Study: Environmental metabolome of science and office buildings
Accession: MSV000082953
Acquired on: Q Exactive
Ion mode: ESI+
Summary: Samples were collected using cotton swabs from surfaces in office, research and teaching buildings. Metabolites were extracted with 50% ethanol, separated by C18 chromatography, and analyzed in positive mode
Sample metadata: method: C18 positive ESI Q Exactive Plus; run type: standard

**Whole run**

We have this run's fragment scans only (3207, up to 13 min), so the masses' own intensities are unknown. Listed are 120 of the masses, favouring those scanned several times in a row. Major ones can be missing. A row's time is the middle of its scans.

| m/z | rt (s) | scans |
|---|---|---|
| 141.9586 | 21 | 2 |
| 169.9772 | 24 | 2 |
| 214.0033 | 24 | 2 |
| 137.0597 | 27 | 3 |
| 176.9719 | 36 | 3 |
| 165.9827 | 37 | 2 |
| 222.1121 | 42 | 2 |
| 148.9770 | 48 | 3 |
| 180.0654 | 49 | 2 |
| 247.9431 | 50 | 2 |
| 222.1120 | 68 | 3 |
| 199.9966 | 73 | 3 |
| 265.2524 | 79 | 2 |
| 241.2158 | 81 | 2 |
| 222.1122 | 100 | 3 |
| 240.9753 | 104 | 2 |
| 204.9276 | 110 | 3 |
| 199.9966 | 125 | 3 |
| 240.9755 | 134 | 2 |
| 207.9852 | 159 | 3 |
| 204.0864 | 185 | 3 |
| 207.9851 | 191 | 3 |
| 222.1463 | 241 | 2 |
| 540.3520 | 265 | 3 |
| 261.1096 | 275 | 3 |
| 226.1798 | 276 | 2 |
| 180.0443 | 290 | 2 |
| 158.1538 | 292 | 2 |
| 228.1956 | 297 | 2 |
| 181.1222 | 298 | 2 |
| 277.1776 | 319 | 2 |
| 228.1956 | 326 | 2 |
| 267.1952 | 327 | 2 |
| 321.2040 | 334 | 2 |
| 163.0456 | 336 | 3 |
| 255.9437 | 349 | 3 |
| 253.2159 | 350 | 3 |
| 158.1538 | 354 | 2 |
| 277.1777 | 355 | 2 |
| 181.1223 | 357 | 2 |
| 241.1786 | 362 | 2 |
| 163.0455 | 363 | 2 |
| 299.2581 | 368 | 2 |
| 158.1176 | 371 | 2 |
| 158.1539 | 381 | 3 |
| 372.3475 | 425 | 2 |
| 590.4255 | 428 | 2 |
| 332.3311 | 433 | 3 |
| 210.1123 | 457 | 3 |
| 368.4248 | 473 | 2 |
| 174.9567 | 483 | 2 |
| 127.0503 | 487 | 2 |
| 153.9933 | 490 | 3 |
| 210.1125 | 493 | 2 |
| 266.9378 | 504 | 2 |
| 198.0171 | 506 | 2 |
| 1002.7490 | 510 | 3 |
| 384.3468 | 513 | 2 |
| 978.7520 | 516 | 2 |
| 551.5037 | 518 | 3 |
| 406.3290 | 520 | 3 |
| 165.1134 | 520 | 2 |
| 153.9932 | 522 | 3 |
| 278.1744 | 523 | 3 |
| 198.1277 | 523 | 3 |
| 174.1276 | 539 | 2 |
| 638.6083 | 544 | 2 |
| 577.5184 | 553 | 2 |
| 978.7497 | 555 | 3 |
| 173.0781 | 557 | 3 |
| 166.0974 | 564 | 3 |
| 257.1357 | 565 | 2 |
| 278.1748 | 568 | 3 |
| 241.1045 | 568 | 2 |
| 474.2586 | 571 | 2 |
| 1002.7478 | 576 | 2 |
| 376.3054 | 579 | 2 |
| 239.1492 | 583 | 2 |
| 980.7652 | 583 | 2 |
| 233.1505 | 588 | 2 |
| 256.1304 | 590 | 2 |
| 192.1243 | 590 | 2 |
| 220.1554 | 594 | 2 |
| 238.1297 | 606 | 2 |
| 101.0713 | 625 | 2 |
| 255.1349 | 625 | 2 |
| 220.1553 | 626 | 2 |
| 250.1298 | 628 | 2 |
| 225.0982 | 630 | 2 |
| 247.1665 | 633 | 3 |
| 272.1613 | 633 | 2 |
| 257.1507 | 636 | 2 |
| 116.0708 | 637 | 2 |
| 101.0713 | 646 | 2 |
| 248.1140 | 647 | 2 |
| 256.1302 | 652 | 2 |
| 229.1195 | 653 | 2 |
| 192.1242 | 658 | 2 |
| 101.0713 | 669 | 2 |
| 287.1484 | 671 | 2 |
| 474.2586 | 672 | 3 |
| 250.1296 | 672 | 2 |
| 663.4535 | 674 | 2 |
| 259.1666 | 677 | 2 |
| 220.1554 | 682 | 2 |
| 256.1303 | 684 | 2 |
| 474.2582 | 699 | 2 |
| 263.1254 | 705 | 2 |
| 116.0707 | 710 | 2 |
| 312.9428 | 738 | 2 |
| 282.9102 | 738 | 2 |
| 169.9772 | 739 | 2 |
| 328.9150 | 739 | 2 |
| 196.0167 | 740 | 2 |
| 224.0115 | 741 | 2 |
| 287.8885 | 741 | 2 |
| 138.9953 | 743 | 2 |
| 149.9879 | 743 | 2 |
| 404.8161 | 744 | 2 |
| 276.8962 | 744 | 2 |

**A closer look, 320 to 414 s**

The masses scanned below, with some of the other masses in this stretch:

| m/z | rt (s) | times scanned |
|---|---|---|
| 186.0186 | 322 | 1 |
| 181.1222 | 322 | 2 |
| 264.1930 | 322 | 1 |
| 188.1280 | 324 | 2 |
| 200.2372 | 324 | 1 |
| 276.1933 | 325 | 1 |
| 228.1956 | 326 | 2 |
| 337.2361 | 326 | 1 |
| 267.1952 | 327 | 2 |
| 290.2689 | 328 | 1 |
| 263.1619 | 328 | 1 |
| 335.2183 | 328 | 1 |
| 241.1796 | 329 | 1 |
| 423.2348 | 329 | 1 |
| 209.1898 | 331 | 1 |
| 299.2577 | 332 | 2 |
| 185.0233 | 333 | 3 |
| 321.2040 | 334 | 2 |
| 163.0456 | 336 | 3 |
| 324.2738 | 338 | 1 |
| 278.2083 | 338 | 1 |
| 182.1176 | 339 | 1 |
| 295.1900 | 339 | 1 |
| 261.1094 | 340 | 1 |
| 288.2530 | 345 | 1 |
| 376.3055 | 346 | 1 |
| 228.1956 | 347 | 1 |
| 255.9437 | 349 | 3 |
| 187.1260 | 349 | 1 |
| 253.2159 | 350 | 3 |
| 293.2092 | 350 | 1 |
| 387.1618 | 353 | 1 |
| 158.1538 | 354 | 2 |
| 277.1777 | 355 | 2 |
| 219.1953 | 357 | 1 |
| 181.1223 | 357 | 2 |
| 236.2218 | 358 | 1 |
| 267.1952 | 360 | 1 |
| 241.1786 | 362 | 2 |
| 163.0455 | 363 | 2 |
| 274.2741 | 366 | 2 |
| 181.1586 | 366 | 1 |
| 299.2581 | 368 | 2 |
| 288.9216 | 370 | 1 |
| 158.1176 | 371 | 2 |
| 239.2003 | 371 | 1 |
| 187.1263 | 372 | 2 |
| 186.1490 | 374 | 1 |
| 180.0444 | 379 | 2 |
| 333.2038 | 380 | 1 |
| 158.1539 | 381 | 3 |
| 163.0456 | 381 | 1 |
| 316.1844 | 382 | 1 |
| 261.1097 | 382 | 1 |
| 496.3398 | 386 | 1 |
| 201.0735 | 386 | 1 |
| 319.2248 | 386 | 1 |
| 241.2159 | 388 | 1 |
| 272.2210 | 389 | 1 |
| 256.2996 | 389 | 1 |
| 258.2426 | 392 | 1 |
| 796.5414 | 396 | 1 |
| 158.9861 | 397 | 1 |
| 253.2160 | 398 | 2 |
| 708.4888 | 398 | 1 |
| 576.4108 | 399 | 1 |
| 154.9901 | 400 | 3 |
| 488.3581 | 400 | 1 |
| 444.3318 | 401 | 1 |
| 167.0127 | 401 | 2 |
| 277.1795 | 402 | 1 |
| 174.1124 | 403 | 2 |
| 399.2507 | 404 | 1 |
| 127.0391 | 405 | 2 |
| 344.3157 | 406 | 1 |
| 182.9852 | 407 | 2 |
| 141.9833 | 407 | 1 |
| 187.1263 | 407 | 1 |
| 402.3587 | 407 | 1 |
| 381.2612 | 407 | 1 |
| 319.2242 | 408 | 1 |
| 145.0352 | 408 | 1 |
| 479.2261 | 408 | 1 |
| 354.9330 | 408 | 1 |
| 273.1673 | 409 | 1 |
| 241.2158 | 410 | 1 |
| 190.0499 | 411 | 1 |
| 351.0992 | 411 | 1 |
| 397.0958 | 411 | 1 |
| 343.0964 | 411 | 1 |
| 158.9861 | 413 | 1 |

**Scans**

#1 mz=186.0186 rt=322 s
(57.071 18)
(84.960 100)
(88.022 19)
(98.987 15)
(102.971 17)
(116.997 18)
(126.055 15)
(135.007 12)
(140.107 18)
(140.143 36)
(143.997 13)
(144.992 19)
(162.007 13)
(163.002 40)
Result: Probably not a sample metabolite as such: calcium adduct ion, CaC4H8N3O3+.

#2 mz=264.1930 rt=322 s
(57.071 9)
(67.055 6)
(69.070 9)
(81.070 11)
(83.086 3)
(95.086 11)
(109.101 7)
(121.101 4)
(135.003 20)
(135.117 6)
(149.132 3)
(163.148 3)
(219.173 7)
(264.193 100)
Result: Best ion formula, uncertain: C14H27NNaO2+.
Peak formulas, by exact mass:
57.071: C4H9+
67.055: C5H7+
69.070: C5H9+
81.070: C6H9+
83.086: C6H11+
95.086: C7H11+
109.101: C8H13+
121.101: C9H13+
135.117: C10H15+
149.132: C11H17+
163.148: C12H19+
264.193: C14H27NNaO2+ (precursor)

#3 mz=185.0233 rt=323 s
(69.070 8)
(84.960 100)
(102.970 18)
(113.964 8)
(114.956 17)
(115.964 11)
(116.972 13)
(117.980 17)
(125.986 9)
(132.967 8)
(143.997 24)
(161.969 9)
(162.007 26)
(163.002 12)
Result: Reads as inorganic or metal-containing ion. A better scan would help confirm this.

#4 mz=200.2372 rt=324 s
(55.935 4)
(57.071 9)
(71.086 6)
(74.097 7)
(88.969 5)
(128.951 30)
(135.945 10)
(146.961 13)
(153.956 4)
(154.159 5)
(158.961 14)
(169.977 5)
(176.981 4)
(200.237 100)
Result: Best ion formula, uncertain: C13H30N+. A better scan would help confirm this.

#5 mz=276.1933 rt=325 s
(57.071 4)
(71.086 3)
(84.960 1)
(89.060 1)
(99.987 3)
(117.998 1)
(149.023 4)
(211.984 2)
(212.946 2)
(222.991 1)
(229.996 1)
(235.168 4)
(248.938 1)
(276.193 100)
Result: Composition C15H27NNaO2+; not identified further. Another ion of the same compound would help confirm this.

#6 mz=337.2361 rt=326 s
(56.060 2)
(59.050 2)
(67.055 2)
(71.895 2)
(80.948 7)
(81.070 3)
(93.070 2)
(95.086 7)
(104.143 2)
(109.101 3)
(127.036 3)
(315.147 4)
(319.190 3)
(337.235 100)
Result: Fragments with one fitting formula: 109.101 C8H13+, 95.086 C7H11+, 93.070 C7H9+, 81.070 C6H9+, 67.055 C5H7+, 59.050 C3H7O+.

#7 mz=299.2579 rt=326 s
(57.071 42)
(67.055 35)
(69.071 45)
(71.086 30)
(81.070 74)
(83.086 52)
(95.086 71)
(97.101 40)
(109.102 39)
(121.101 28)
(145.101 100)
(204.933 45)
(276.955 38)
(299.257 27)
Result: Ion C18H35O3+, likely [M+H]+ of C18H34O3; structure open.
Peak formulas, by exact mass:
57.071: C4H9+
67.055: C5H7+
69.071: C5H9+
71.086: C5H11+
81.070: C6H9+
83.086: C6H11+
95.086: C7H11+
97.101: C7H13+
109.102: C8H13+
121.101: C9H13+
145.101: C11H13+
299.257: C18H35O3+ (precursor)

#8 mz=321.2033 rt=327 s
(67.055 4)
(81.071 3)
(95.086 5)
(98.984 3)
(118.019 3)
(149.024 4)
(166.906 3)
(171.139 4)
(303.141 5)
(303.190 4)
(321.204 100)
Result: Best ion formula, uncertain: C17H30NaO4+. Another ion of the same compound would help confirm this.
Peak formulas, by exact mass:
67.055: C5H7+
81.071: C6H9+
95.086: C7H11+
171.139: C10H19O2+
321.204: C17H30NaO4+ (precursor)

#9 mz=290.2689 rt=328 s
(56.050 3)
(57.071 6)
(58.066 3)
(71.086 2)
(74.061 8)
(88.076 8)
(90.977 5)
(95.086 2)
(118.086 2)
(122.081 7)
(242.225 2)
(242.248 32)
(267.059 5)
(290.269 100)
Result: Ion C16H36NO3+, likely [M+H]+ of C16H35NO3; structure open. Class: Organonitrogen compounds.
Peak formulas, by exact mass:
56.050: C3H6N+
57.071: C4H9+
58.066: C3H8N+
71.086: C5H11+
74.061: C3H8NO+
88.076: C4H10NO+
95.086: C7H11+
118.086: C5H12NO2+
122.081: C4H12NO3+
242.248: C15H32NO+ loss of CH4O2
290.269: C16H36NO3+ (precursor)
Ranked candidates for C16H35NO3 [M+H]+:
N,N-bis(2-hydroxyethyl)dodecan-1-amine oxide, CCCCCCCCCCCC[N+]([O-])(CCO)CCO 0.49
other 0.51

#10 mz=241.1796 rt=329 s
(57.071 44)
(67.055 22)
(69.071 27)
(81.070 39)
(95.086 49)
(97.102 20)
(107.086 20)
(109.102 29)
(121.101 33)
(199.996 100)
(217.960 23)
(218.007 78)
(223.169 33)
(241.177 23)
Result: Composition C14H25O3+; not identified further. A better scan would help confirm this.
Peak formulas, by exact mass:
57.071: C4H9+
67.055: C5H7+
69.071: C5H9+
81.070: C6H9+
95.086: C7H11+
97.102: C7H13+
107.086: C8H11+
109.102: C8H13+
121.101: C9H13+

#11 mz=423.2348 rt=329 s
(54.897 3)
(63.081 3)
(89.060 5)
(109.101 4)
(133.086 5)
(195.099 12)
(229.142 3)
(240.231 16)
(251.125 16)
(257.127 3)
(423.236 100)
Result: Ion C21H36NaO7+, likely [M+Na]+ of C21H36O7; structure open.

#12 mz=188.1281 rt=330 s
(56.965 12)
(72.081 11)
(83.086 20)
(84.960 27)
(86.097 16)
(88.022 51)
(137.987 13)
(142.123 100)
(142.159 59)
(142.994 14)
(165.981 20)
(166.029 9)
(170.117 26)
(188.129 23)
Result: Ion C9H18NO3+, likely [M+H]+ of C9H17NO3; structure open.

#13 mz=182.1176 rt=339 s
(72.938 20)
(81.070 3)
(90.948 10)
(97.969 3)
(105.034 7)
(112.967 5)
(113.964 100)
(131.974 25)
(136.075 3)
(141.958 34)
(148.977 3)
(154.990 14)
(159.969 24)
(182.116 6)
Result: Best ion formula, uncertain: C10H16NO2+. This spectrum alone may not be enough to confirm it. Some main peaks are unassigned, so the spectrum may be mixed.

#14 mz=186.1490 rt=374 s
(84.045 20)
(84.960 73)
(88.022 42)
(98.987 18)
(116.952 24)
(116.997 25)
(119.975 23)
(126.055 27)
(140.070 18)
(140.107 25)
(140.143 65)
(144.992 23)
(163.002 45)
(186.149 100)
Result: Ion C10H20NO2+, likely [M+H]+ of C10H19NO2; structure open. Some main peaks are unassigned, so the spectrum may be mixed.

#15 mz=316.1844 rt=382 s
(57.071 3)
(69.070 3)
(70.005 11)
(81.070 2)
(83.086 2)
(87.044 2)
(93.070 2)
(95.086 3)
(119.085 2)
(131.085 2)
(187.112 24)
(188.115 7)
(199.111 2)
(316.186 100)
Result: Fragments with one fitting formula: 131.085 C10H11+, 95.086 C7H11+, 93.070 C7H9+, 87.044 C4H7O2+, 83.086 C6H11+, 81.070 C6H9+, 69.070 C5H9+, 57.071 C4H9+.

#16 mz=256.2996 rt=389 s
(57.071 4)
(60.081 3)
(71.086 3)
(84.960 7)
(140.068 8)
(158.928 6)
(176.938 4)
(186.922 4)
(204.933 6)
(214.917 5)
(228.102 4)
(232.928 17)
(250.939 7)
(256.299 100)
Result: Composition C17H38N+; not identified further. A better scan would help confirm this.

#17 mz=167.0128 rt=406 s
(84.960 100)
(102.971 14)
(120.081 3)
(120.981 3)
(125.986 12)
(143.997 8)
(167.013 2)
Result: Reads as inorganic or metal-containing ion.

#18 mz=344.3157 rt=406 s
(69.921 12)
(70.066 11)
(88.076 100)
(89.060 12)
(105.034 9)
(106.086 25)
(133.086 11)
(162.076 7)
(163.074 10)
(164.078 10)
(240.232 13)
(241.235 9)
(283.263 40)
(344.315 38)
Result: Tentatively N,N-bis(2-hydroxyethyl)hexadecanamide, CCCCCCCCCCCCCCCC(=O)N(CCO)CCO or a related isomer (C20H41NO3, [M+H]+).
Peak formulas, by exact mass:
70.066: C4H8N+
88.076: C4H10NO+
106.086: C4H12NO2+
240.232: C15H30NO+
283.263: C18H35O2+ loss of C2H7NO
344.315: C20H42NO3+ (precursor)

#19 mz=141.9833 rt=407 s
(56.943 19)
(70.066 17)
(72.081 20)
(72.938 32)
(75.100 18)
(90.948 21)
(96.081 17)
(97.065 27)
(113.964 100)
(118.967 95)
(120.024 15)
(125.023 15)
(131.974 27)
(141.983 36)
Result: Probably not a sample metabolite as such: chromium adduct ion, CrC2H6N2O2+.

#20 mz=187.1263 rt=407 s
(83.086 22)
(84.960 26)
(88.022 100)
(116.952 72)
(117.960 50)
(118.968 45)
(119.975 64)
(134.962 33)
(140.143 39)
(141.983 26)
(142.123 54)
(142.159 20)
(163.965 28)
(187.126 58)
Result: Best ion formula, uncertain: C9H19N2S+. This spectrum alone may not be enough to confirm it. Some main peaks are unassigned, so the spectrum may be mixed.

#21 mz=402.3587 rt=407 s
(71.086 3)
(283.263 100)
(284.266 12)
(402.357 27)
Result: [M]+ of C23H48NO4; probably 2-hexadecanoyloxyethyl-bis(2-hydroxyethyl)-methylazanium, CCCCCCCCCCCCCCCC(=O)OCC[N+](C)(CCO)CCO or a near isomer.
Peak formulas, by exact mass:
283.263: C18H35O2+
402.357: C23H48NO4+ (precursor)

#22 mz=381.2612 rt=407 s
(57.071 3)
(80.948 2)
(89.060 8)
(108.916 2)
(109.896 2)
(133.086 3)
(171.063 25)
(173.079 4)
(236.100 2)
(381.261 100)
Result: Best ion formula, uncertain: C20H38NaO5+.
Peak formulas, by exact mass:
57.071: C4H9+
171.063: C6H12NaO4+
173.079: C6H14NaO4+
381.261: C20H38NaO5+ (precursor)

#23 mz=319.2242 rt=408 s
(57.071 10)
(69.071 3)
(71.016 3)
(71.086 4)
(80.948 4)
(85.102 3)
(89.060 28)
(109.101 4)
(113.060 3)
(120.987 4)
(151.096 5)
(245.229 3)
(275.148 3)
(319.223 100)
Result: Best ion formula, uncertain: C18H32NaO3+.
Peak formulas, by exact mass:
57.071: C4H9+
69.071: C5H9+
71.086: C5H11+
85.102: C6H13+
109.101: C8H13+
113.060: C6H9O2+
319.223: C18H32NaO3+ (precursor)

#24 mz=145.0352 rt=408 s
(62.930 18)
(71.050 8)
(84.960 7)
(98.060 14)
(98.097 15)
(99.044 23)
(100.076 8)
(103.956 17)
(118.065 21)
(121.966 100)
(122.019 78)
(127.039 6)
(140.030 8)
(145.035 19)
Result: No annotation.

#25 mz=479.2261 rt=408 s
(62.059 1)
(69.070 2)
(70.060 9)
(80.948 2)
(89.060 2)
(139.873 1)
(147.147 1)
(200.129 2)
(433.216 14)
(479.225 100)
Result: Best ion formula, uncertain: C23H36NaO9+. A better scan would help confirm this.

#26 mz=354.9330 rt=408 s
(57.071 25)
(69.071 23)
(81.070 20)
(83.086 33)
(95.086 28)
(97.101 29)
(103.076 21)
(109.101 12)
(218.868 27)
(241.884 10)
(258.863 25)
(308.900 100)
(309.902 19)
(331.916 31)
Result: Reads as inorganic or metal-containing ion. A better scan would help confirm this.

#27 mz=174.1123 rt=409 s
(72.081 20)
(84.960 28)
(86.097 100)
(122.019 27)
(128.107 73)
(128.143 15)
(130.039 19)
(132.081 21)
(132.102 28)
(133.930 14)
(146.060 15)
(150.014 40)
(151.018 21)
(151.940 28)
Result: Ion C8H16NO3+, likely [M+H]+ of C8H15NO3; structure open.

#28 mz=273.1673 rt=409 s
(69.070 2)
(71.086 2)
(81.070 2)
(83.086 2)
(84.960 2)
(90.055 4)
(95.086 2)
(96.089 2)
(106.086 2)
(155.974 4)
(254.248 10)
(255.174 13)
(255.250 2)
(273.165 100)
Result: Fragments with one fitting formula: 106.086 C4H12NO2+, 95.086 C7H11+, 83.086 C6H11+, 81.070 C6H9+, 71.086 C5H11+, 69.070 C5H9+.

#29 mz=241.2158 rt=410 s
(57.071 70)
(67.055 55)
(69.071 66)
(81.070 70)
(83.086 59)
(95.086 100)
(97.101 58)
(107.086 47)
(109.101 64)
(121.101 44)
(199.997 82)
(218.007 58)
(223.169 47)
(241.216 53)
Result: Ion C15H29O2+, likely [M+H]+ of C15H28O2; structure open.
Peak formulas, by exact mass:
57.071: C4H9+
67.055: C5H7+
69.071: C5H9+
81.070: C6H9+
83.086: C6H11+
95.086: C7H11+
97.101: C7H13+
107.086: C8H11+
109.101: C8H13+
121.101: C9H13+
241.216: C15H29O2+ (precursor)

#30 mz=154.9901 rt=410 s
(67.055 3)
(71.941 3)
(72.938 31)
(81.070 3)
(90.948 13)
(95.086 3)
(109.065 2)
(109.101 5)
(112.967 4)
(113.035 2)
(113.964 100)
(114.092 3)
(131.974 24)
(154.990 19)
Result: Reads as inorganic or metal-containing ion.

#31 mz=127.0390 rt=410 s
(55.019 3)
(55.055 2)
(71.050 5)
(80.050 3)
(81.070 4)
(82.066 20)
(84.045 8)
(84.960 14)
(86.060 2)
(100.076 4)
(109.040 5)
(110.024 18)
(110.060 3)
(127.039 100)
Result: Best ion formula, uncertain: C6H7O3+. A better scan would help confirm this.

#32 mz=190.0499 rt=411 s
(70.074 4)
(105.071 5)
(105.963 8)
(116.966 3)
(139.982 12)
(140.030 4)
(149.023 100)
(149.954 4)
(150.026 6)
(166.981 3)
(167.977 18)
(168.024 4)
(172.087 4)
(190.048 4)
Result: Best ion formula, uncertain: C10H8NO3+. Another ion of the same compound would help confirm this.
Peak formulas, by exact mass:
149.023: C8H5O3+ loss of C2H3N
190.048: C10H8NO3+ (precursor)

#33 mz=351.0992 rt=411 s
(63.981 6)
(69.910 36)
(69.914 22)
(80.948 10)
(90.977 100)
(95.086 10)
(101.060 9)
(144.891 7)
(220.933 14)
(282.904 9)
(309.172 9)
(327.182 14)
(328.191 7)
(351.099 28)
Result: Best ion formula, uncertain: C19H20KO4+. Another ion of the same compound would help confirm this.

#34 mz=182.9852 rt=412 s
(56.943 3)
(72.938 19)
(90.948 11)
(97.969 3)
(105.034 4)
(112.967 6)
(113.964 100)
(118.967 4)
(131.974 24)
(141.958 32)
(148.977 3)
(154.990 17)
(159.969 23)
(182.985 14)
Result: Reads as inorganic or metal-containing ion.

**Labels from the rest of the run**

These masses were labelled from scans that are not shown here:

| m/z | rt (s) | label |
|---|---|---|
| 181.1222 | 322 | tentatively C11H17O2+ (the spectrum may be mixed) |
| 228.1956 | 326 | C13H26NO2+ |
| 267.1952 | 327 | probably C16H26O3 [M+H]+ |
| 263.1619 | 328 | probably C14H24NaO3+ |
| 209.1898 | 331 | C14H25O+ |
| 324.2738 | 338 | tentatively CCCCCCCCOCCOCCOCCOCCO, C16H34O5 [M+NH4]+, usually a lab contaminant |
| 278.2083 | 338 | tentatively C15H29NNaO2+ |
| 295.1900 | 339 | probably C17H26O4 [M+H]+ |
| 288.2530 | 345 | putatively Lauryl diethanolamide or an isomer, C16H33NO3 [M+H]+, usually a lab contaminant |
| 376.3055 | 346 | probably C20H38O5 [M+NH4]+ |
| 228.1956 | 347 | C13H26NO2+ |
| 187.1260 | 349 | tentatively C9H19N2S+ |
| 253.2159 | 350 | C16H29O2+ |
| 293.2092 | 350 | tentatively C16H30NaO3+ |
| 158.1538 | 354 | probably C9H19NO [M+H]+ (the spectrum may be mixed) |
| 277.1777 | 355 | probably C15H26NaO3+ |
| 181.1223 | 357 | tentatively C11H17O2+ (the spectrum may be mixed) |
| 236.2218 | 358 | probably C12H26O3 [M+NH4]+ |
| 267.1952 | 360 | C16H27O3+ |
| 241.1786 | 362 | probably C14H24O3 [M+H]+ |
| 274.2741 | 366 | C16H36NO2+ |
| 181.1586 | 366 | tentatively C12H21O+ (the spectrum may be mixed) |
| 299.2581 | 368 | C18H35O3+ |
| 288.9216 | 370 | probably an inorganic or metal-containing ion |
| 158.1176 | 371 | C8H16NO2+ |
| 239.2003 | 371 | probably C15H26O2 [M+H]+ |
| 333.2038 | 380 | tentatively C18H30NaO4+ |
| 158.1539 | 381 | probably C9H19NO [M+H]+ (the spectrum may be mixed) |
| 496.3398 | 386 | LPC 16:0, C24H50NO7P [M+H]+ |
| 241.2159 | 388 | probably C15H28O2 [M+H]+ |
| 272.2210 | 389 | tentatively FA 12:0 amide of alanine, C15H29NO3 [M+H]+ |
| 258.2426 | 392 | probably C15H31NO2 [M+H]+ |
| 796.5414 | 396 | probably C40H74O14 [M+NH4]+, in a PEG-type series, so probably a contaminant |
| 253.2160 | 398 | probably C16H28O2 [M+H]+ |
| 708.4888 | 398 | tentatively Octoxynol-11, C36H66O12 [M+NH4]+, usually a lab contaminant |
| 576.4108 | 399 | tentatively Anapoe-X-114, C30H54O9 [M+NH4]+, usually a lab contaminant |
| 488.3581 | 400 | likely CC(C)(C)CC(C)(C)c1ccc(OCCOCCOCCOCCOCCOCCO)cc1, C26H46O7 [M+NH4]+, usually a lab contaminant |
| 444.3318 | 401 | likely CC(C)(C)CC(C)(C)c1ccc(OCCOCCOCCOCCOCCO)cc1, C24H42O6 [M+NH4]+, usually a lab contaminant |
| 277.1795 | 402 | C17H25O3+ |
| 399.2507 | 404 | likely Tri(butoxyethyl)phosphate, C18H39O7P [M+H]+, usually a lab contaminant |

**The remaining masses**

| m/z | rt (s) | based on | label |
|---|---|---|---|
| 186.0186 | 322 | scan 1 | probably a calcium adduct ion |
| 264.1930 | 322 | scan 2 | tentatively C14H27NNaO2+ |
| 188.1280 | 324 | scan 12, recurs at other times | probably C9H17NO3 [M+H]+ (perhaps background, or a peak's tail) |
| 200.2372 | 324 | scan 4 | tentatively C13H30N+ |
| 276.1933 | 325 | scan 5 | probably C15H27NNaO2+ |
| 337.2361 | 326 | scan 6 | no label |
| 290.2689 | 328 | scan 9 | probably C16H35NO3 [M+H]+ |
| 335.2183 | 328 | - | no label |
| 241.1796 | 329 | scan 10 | probably C14H25O3+ |
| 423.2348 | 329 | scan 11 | probably C21H36O7 [M+Na]+ |
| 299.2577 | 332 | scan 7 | probably C18H34O3 [M+H]+ |
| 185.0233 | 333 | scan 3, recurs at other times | probably an inorganic or metal-containing ion (perhaps background, or a peak's tail) |
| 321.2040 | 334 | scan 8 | tentatively C17H30NaO4+ |
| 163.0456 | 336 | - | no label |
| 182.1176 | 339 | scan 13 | tentatively C10H16NO2+ (the spectrum may be mixed) |
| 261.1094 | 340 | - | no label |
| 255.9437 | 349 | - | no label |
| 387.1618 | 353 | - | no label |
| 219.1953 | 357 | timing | probably [M+H]+ of the molecule that gives 236.2218 (C12H26O3) |
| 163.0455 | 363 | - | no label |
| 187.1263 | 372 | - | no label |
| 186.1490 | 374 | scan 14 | probably C10H19NO2 [M+H]+ (the spectrum may be mixed) |
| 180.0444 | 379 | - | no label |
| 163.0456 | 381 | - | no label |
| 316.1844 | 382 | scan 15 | no label |
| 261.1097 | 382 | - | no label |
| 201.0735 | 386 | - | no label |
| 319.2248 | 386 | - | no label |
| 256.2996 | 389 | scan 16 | probably C17H38N+ |
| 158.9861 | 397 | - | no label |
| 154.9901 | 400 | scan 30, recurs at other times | probably an inorganic or metal-containing ion (perhaps background, or a peak's tail) |
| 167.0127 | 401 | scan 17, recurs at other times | probably an inorganic or metal-containing ion (perhaps background, or a peak's tail) |
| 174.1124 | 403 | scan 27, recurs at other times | probably C8H15NO3 [M+H]+ (perhaps background, or a peak's tail) |
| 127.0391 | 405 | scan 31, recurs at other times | tentatively C6H7O3+ (perhaps background, or a peak's tail) |
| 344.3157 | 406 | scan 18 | tentatively N,N-bis(2-hydroxyethyl)hexadecanamide or an isomer, C20H41NO3 [M+H]+, usually a lab contaminant |
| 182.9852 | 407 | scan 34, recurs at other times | probably an inorganic or metal-containing ion (perhaps background, or a peak's tail) |
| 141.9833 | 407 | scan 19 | probably a chromium adduct ion |
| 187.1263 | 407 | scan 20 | tentatively C9H19N2S+ (the spectrum may be mixed) |
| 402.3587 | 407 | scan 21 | likely 2-hexadecanoyloxyethyl-bis(2-hydroxyethyl)-methylazanium or an isomer, C23H48NO4 [M]+, usually a lab contaminant |
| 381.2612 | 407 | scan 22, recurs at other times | tentatively C20H38NaO5+ (perhaps background, or a peak's tail) |
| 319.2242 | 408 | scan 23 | tentatively C18H32NaO3+ |
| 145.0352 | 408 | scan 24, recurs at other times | no label (perhaps background, or a peak's tail) |
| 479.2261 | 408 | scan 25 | tentatively C23H36NaO9+ |
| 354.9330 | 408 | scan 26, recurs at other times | probably an inorganic or metal-containing ion (perhaps background, or a peak's tail) |
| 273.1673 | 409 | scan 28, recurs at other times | no label (perhaps background, or a peak's tail) |
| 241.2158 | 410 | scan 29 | probably C15H28O2 [M+H]+ |
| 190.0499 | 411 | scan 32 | tentatively C10H8NO3+ |
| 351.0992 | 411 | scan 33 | tentatively C19H20KO4+ |
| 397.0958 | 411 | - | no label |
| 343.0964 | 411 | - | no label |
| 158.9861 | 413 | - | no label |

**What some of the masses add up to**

- At 358 s, 2 masses probably come from one molecule, C12H26O3: 236.2218 [M+NH4]+ and 219.1953 [M+H]+.